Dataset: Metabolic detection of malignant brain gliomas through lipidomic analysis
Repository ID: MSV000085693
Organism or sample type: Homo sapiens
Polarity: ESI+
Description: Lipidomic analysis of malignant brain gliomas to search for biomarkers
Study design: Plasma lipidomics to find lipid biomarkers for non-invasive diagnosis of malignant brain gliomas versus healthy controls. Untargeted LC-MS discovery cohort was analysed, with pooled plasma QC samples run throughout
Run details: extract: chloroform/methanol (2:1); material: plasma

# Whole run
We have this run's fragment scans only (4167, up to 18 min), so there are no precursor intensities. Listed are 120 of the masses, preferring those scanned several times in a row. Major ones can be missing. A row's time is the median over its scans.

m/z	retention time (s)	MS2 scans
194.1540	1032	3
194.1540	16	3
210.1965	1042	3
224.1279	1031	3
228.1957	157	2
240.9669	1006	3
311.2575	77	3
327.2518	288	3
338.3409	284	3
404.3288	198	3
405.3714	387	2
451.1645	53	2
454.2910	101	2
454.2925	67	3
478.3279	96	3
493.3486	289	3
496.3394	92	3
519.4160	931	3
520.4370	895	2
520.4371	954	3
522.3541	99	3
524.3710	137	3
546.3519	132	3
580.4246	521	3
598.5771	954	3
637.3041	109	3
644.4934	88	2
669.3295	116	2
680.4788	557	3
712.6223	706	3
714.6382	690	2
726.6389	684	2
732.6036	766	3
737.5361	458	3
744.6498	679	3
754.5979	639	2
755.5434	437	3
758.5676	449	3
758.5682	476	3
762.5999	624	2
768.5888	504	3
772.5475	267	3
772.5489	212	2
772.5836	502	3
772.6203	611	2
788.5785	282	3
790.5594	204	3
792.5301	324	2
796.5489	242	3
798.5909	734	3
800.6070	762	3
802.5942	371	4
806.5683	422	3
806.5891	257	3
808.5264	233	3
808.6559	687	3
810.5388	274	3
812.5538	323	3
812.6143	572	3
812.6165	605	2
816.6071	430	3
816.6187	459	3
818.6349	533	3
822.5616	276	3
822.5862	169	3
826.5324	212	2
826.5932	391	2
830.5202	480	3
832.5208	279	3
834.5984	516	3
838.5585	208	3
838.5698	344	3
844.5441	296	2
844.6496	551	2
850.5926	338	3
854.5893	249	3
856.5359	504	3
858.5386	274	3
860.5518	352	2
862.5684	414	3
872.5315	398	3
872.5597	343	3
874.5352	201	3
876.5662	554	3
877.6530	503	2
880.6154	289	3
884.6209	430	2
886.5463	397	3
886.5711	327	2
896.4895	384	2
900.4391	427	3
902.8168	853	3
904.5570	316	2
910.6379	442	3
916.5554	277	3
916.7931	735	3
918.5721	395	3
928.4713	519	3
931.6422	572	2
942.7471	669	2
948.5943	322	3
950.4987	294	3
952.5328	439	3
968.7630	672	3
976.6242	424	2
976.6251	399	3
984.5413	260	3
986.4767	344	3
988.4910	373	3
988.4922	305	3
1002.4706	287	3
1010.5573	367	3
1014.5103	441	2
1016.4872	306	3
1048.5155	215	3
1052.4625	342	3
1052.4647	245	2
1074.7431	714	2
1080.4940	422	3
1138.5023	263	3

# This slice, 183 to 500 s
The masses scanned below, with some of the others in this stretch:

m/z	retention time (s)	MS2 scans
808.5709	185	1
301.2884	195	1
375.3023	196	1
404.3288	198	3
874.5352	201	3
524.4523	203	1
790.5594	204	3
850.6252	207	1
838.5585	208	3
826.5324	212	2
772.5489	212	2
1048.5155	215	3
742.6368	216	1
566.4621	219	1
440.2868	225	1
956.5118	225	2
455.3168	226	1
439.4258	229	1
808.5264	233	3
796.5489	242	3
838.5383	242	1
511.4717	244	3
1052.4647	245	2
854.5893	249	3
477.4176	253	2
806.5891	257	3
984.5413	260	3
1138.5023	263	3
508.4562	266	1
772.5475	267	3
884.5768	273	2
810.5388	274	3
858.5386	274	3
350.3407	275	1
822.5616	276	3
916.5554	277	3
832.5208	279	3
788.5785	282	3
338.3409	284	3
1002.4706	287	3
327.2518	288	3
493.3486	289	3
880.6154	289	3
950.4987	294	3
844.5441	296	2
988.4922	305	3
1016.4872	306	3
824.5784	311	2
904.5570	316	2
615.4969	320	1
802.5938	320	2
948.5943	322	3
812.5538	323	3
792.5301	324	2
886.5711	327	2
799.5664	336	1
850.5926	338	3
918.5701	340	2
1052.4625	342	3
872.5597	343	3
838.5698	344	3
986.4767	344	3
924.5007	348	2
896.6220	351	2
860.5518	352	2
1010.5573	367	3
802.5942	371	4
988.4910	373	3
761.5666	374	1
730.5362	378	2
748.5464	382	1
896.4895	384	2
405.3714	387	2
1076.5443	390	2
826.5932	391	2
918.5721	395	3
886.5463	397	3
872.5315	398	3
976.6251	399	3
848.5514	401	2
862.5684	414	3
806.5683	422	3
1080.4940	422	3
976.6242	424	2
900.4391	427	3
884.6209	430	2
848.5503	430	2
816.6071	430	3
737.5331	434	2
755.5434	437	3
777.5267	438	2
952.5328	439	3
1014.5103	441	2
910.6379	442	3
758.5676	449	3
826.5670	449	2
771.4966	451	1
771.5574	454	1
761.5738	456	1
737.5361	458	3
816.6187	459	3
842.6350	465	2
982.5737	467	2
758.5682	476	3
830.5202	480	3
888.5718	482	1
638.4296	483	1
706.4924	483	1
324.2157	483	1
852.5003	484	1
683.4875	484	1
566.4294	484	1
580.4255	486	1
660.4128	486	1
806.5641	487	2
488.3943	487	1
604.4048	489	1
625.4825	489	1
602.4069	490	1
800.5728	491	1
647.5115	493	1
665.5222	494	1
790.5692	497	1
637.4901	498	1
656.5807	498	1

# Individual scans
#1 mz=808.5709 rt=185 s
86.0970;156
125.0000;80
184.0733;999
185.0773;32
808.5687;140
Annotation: C42H83NO11P+; most likely C42H82NO11P as [M+H]+. No structure assigned.
Fragment ions: 86.0970 C5H12N+ | 125.0000 C2H6O4P+ | 808.5687 precursor

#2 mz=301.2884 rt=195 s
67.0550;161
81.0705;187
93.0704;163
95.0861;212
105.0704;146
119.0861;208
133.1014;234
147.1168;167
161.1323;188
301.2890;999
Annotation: Composition C22H37+; not identified further.
Fragment ions: 67.0550 C5H7+ | 81.0705 C6H9+ | 93.0704 C7H9+ | 95.0861 C7H11+ | 105.0704 C8H9+ | 119.0861 C9H11+ | 133.1014 C10H13+ | 147.1168 C11H15+ | 161.1323 C12H17+ | 301.2890 precursor

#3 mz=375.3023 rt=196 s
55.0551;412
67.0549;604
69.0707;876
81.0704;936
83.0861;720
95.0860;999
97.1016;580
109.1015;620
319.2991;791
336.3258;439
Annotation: Candidate ion formulas, none certain: C23H39N2O2+ 0.14. By mass alone: 109.1015 C8H13+, 97.1016 C7H13+, 95.0860 C7H11+, 83.0861 C6H11+, 81.0704 C6H9+, 69.0707 C5H9+, 67.0549 C5H7+, 55.0551 C4H7+.

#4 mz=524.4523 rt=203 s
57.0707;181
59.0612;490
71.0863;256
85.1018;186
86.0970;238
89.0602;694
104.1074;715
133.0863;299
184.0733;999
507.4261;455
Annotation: Precursor loses NH3 to 507.4261. By mass alone: 104.1074 C5H14NO+, 89.0602 C4H9O2+, 86.0970 C5H12N+, 85.1018 C6H13+, 71.0863 C5H11+, 59.0612 C2H7N2+, 57.0707 C4H9+.

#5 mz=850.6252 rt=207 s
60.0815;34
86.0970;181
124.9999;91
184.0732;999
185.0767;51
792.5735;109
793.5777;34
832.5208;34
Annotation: C49H89NO8P+; most likely C49H88NO8P as [M+H]+. No structure assigned. Class: Glycerophospholipids.
Fragment ions: 86.0970 C5H12N+ | 124.9999 C2H6O4P+ | 792.5735 C46H81O8P+•

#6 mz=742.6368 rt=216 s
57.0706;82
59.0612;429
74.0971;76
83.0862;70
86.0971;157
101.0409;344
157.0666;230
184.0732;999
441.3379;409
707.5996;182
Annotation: Level 4: C47H84NO5+.
Fragment ions: 57.0706 C4H9+ | 74.0971 C4H12N+ | 83.0862 C6H11+ | 86.0971 C5H12N+ | 441.3379 C29H45O3+ | 707.5996 C47H79O4+ (H2O + NH3 lost)

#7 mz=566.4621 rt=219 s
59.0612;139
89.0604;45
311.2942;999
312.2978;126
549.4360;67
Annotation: [M+NH4]+ of C30H60O8; probably CCCCCCCCCCCCCCCCCC(=O)OCCOCCOCCOCCOCCOCCO or a near isomer.
Fragment ions: 311.2942 C20H39O2+ | 549.4360 C30H61O8+ (NH3 lost)

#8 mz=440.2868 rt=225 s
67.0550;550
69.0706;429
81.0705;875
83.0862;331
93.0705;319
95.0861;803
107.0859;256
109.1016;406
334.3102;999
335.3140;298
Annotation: By mass alone: 109.1016 C8H13+, 107.0859 C8H11+, 95.0861 C7H11+, 93.0705 C7H9+, 83.0862 C6H11+, 81.0705 C6H9+, 69.0706 C5H9+, 67.0550 C5H7+.

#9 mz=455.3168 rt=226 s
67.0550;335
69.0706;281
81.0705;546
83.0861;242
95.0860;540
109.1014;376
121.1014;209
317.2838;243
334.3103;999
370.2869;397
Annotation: By mass alone: 121.1014 C9H13+, 109.1014 C8H13+, 95.0860 C7H11+, 83.0861 C6H11+, 81.0705 C6H9+, 69.0706 C5H9+, 67.0550 C5H7+.

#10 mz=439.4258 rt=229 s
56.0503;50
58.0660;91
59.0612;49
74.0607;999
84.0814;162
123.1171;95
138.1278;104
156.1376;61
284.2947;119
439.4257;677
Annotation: Tentatively CCCCCCCCCCCCCCCCCC(=O)NC1CC(C)(C)N(O)C(C)(C)C1 or a related isomer (C27H54N2O2, [M+H]+).
Fragment ions: 56.0503 C3H6N+ | 58.0660 C3H8N+ | 59.0612 C2H7N2+ | 74.0607 C3H8NO+ | 84.0814 C5H10N+ | 123.1171 C9H15+ | 138.1278 C9H16N+ | 284.2947 C18H38NO+ | 439.4257 precursor

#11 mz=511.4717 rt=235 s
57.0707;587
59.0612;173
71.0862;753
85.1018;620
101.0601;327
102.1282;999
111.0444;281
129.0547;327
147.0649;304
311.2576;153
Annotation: Composition C32H63O4+; not identified further. Class: Fatty Acyls.
Fragment ions: 57.0707 C4H9+ | 71.0862 C5H11+ | 85.1018 C6H13+ | 101.0601 C5H9O2+ | 111.0444 C6H7O2+ | 129.0547 C6H9O3+ | 147.0649 C6H11O4+ | 311.2576 C19H35O3+

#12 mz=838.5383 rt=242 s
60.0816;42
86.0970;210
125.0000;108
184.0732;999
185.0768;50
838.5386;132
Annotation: Formula only (level 4): ion C49H77NO8P+; adduct uncertain.
Fragment ions: 60.0816 C3H10N+ | 86.0970 C5H12N+ | 125.0000 C2H6O4P+ | 838.5386 precursor

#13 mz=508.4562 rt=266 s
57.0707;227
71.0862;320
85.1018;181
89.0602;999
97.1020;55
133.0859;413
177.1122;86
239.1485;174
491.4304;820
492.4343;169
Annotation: Tentatively 2-[2-[2-[2-(2-octadecoxyethoxy)ethoxy]ethoxy]ethoxy]ethanol, CCCCCCCCCCCCCCCCCCOCCOCCOCCOCCOCCO or a related isomer (C28H58O6, [M+NH4]+). Class: Organooxygen compounds.
Fragment ions: 57.0707 C4H9+ | 71.0862 C5H11+ | 85.1018 C6H13+ | 97.1020 C7H13+ | 239.1485 C10H23O6+ | 491.4304 C28H59O6+ (NH3 lost)

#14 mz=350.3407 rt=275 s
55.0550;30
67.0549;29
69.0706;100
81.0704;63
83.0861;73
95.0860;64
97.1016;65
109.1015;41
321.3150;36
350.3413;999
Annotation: Composition C23H44NO+; not identified further.
Fragment ions: 55.0550 C4H7+ | 67.0549 C5H7+ | 69.0706 C5H9+ | 81.0704 C6H9+ | 83.0861 C6H11+ | 95.0860 C7H11+ | 97.1016 C7H13+ | 109.1015 C8H13+ | 321.3150 C22H41O+ (CH3N lost) | 350.3413 precursor

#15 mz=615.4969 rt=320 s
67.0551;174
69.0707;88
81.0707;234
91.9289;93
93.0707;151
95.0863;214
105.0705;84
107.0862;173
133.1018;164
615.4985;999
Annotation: C39H67O5+; most likely C39H66O5 as [M+H]+. No structure assigned. Class: Glycerolipids.
Fragment ions: 67.0551 C5H7+ | 69.0707 C5H9+ | 81.0707 C6H9+ | 93.0707 C7H9+ | 95.0863 C7H11+ | 105.0705 C8H9+ | 107.0862 C8H11+ | 133.1018 C10H13+ | 615.4985 precursor

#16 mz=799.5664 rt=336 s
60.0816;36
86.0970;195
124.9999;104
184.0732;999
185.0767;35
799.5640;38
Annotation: A weak lead: PC 36:4;O, C44H80NO9P, [M+H]+. The selected precursor is its M+1 isotope peak.

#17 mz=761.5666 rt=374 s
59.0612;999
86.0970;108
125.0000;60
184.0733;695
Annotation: By mass alone: 86.0970 C5H12N+, 59.0612 C2H7N2+.

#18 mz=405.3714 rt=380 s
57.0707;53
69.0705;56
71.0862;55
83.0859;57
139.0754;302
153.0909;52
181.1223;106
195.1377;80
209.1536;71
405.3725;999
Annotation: Precursor ion composition C27H49O2+; no structure assigned.
Fragment ions: 57.0707 C4H9+ | 69.0705 C5H9+ | 71.0862 C5H11+ | 83.0859 C6H11+ | 139.0754 C8H11O2+ | 153.0909 C9H13O2+ | 181.1223 C11H17O2+ | 195.1377 C12H19O2+ | 209.1536 C13H21O2+ | 405.3725 precursor

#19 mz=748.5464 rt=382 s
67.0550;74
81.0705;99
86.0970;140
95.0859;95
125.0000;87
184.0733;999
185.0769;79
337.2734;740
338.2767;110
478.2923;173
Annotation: A weak lead: PS O-34:1, C40H78NO9P, [M+H]+.
Fragment ions: 67.0550 C5H7+ | 81.0705 C6H9+ | 86.0970 C5H12N+ | 95.0859 C7H11+ | 125.0000 C2H6O4P+ | 337.2734 C21H37O3+ | 478.2923 C23H45NO7P+

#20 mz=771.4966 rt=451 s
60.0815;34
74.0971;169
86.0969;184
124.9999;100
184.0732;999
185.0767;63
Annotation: By mass alone: 86.0969 C5H12N+, 74.0971 C4H12N+.

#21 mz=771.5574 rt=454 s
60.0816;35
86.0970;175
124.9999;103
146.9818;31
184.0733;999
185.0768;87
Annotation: Best ion formula, uncertain: C42H80N2O8P+.
Fragment ions: 86.0970 C5H12N+ | 124.9999 C2H6O4P+

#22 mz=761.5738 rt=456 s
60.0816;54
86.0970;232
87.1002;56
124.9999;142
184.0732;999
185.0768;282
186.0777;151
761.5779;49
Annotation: By mass alone: 86.0970 C5H12N+, 60.0816 C3H10N+.

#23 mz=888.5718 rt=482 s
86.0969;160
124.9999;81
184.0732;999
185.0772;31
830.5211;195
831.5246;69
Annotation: Likely the lipid PC 42:9;O2 (C50H82NO10P, [M+H]+). A better scan would help confirm this.
Fragment ions: 86.0969 C5H12N+ | 124.9999 C2H6O4P+

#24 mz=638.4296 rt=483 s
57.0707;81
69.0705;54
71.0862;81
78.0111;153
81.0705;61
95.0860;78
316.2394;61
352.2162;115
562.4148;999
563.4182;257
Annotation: By mass alone: 95.0860 C7H11+, 81.0705 C6H9+, 71.0862 C5H11+, 69.0705 C5H9+, 57.0707 C4H9+.

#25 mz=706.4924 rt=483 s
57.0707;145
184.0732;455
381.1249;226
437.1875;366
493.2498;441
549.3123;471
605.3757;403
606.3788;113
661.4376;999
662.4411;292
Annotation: Precursor loses C2H7N to 661.4376. By mass alone: 57.0707 C4H9+.

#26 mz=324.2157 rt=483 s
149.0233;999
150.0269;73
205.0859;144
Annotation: Tentatively 2-O-(3-methylbutyl) 1-O-pentyl benzene-1,2-dicarboxylate, CCCCCOC(=O)c1ccccc1C(=O)OCCC(C)C or a related isomer (C18H26O4, [M+NH4]+). Class: Benzene and substituted derivatives.
Fragment ions: 149.0233 C8H5O3+

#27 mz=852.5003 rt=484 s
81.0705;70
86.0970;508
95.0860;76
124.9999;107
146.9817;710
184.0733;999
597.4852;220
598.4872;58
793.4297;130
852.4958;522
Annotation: Precursor loses C3H9N to 793.4297. By mass alone: 95.0860 C7H11+, 86.0970 C5H12N+, 81.0705 C6H9+.

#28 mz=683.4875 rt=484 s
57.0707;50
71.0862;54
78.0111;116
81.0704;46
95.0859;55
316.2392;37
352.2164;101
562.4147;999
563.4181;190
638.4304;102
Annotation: Precursor loses C2H7N to 638.4304. By mass alone: 95.0859 C7H11+, 71.0862 C5H11+, 57.0707 C4H9+.

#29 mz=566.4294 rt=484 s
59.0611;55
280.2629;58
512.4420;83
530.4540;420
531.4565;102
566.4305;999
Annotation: Precursor loses HCl to 530.4540. By mass alone: 59.0611 C2H7N2+.

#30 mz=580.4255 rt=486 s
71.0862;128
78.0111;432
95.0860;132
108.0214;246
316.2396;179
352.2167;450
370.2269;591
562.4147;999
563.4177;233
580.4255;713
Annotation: By mass alone: 95.0860 C7H11+, 71.0862 C5H11+.

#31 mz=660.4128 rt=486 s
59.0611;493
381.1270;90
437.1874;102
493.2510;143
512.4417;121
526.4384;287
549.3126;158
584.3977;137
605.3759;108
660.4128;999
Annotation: By mass alone: 59.0611 C2H7N2+.

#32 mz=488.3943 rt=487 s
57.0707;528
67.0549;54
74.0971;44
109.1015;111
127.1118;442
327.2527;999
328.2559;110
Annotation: Best ion formula, uncertain: C27H54NO6+.
Fragment ions: 57.0707 C4H9+ | 67.0549 C5H7+ | 109.1015 C8H13+ | 127.1118 C8H15O+ | 327.2527 C19H35O4+

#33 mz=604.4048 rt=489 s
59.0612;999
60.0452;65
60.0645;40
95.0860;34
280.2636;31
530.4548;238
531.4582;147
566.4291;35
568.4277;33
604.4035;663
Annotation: By mass alone: 60.0452 C2H6NO+, 59.0612 C2H7N2+.

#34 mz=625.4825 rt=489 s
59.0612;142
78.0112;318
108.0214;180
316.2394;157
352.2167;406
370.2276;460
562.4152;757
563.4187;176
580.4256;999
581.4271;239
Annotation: Precursor loses C2H7N to 580.4256. By mass alone: 59.0612 C2H7N2+.

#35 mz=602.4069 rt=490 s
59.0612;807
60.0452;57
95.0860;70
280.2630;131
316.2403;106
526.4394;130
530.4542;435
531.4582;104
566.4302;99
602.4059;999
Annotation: By mass alone: 95.0860 C7H11+, 60.0452 C2H6NO+, 59.0612 C2H7N2+.

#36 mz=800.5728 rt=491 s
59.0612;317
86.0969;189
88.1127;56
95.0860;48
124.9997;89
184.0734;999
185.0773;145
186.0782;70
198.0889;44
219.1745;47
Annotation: Best ion formula, uncertain: C44H83NO9P+. A better scan would help confirm this.
Fragment ions: 86.0969 C5H12N+ | 88.1127 C5H14N+ | 95.0860 C7H11+ | 124.9997 C2H6O4P+ | 198.0889 C6H17NO4P+ | 219.1745 C15H23O+

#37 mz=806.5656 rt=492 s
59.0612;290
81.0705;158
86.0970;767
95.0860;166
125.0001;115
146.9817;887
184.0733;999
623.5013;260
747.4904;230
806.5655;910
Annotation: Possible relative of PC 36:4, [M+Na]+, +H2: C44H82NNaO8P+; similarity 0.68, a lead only. By mass alone: 95.0860 C7H11+, 86.0970 C5H12N+, 81.0705 C6H9+, 59.0612 C2H7N2+.

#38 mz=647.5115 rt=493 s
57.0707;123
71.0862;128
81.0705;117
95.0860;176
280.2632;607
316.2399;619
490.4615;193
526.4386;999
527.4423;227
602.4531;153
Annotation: Candidate ion formulas, none certain: C35H72N2O6P+ 0.17. By mass alone: 95.0860 C7H11+, 81.0705 C6H9+, 71.0862 C5H11+, 57.0707 C4H9+.

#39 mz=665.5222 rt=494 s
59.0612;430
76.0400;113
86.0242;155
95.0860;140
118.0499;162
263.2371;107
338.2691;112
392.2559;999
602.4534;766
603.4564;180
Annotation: Candidate ion formulas, none certain: C35H74N2O7P+ 0.30. By mass alone: 118.0499 C4H8NO3+, 95.0860 C7H11+, 86.0242 C3H4NO2+, 76.0400 C2H6NO2+, 59.0612 C2H7N2+.

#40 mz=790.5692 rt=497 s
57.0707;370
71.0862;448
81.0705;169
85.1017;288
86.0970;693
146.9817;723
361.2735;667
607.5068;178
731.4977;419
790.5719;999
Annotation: A weak lead: PC O-36:4, C44H82NO7P, [M+Na]+.
Fragment ions: 57.0707 C4H9+ | 71.0862 C5H11+ | 81.0705 C6H9+ | 85.1017 C6H13+ | 86.0970 C5H12N+ | 146.9817 C2H5NaO4P+ | 731.4977 C41H73NaO7P+ (C3H9N lost) | 790.5719 precursor

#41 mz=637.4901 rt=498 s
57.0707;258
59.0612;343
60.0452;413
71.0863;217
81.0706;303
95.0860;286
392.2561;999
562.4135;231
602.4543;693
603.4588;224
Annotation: Candidate ion formulas, none certain: C35H65N4O6+ 0.11. Precursor loses H2O + NH3 to 602.4543. By mass alone: 95.0860 C7H11+, 81.0706 C6H9+, 71.0863 C5H11+, 60.0452 C2H6NO+, 59.0612 C2H7N2+, 57.0707 C4H9+.

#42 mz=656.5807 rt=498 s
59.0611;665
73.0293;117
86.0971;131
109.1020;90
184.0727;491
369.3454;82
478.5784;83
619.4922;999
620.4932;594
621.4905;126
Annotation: By mass alone: 109.1020 C8H13+, 86.0971 C5H12N+, 73.0293 C3H5O2+, 59.0611 C2H7N2+.

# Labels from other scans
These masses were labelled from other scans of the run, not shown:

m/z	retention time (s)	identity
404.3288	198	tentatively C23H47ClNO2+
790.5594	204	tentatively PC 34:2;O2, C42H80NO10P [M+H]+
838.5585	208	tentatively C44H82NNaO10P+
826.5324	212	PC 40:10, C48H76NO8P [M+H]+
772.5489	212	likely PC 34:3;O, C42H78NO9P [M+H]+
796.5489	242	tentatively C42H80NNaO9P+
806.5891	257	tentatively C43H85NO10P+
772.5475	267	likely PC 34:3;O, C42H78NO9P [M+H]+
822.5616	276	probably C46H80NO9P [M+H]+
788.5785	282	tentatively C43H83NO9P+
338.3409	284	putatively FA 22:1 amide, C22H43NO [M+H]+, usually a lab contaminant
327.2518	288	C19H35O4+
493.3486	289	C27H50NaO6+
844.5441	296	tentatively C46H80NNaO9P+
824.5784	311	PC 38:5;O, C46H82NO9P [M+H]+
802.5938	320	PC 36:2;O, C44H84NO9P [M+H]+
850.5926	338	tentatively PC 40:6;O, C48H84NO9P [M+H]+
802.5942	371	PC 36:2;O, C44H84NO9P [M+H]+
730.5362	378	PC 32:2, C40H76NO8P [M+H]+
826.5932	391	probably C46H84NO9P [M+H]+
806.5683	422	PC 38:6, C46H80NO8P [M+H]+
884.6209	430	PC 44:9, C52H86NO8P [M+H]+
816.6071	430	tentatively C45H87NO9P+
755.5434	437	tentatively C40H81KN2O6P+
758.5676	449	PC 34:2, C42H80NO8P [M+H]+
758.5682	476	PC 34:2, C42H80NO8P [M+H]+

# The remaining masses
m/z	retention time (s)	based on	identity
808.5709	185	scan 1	probably C42H82NO11P [M+H]+
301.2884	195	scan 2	C22H37+
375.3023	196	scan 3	no label
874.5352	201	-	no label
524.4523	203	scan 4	no label
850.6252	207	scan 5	probably C49H88NO8P [M+H]+
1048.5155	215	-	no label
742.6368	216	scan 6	C47H84NO5+
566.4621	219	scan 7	likely CCCCCCCCCCCCCCCCCC(=O)OCCOCCOCCOCCOCCOCCO or an isomer, C30H60O8 [M+NH4]+, usually a lab contaminant
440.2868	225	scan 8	no label
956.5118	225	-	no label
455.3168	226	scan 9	no label
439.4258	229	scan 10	tentatively CCCCCCCCCCCCCCCCCC(=O)NC1CC(C)(C)N(O)C(C)(C)C1 or an isomer, C27H54N2O2 [M+H]+, usually a lab contaminant
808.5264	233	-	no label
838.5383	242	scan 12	C49H77NO8P+
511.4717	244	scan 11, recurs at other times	C32H63O4+ (perhaps background, or a peak's tail)
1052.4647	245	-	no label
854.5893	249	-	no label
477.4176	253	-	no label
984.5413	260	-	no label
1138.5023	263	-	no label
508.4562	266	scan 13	tentatively 2-[2-[2-[2-(2-octadecoxyethoxy)ethoxy]ethoxy]ethoxy]ethanol or an isomer, C28H58O6 [M+NH4]+, usually a lab contaminant
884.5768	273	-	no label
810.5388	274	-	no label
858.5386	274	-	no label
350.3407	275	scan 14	C23H44NO+
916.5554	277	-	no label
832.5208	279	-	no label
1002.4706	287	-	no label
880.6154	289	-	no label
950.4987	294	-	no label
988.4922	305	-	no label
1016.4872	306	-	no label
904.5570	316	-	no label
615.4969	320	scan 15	probably C39H66O5 [M+H]+
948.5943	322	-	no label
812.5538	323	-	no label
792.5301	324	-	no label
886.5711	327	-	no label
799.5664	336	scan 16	perhaps an isotope peak of C44H81NO9P+
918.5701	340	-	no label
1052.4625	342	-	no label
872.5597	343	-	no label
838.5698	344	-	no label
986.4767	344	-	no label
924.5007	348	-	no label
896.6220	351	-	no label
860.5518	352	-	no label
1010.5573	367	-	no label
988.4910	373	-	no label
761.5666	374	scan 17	no label
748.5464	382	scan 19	tentatively PS O-34:1, C40H78NO9P [M+H]+
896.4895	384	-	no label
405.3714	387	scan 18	C27H49O2+
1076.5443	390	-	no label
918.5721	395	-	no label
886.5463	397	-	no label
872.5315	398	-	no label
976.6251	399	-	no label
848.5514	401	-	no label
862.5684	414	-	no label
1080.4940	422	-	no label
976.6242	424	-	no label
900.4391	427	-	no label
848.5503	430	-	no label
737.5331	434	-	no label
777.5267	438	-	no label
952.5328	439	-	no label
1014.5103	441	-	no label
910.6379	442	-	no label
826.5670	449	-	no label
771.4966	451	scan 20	no label
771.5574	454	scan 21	tentatively C42H80N2O8P+
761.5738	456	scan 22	no label
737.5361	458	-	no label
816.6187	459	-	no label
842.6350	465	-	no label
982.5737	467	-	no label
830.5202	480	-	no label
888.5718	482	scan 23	likely PC 42:9;O2, C50H82NO10P [M+H]+
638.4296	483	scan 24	no label
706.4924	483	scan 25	no label
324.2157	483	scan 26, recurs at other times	tentatively 2-O-(3-methylbutyl) 1-O-pentyl benzene-1,2-dicarboxylate or an isomer, C18H26O4 [M+NH4]+, usually a lab contaminant (perhaps background, or a peak's tail)
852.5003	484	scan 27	no label
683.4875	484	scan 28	no label
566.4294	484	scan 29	no label
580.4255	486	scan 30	no label
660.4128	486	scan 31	no label
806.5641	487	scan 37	no label
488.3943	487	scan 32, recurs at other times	tentatively C27H54NO6+ (perhaps background, or a peak's tail)
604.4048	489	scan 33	no label
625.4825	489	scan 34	no label
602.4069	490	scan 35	no label
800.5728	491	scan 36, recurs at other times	tentatively C44H83NO9P+ (perhaps background, or a peak's tail)
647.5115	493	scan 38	no label
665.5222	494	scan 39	no label
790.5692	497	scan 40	tentatively PC O-36:4, C44H82NO7P [M+Na]+
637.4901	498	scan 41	no label
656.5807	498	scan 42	no label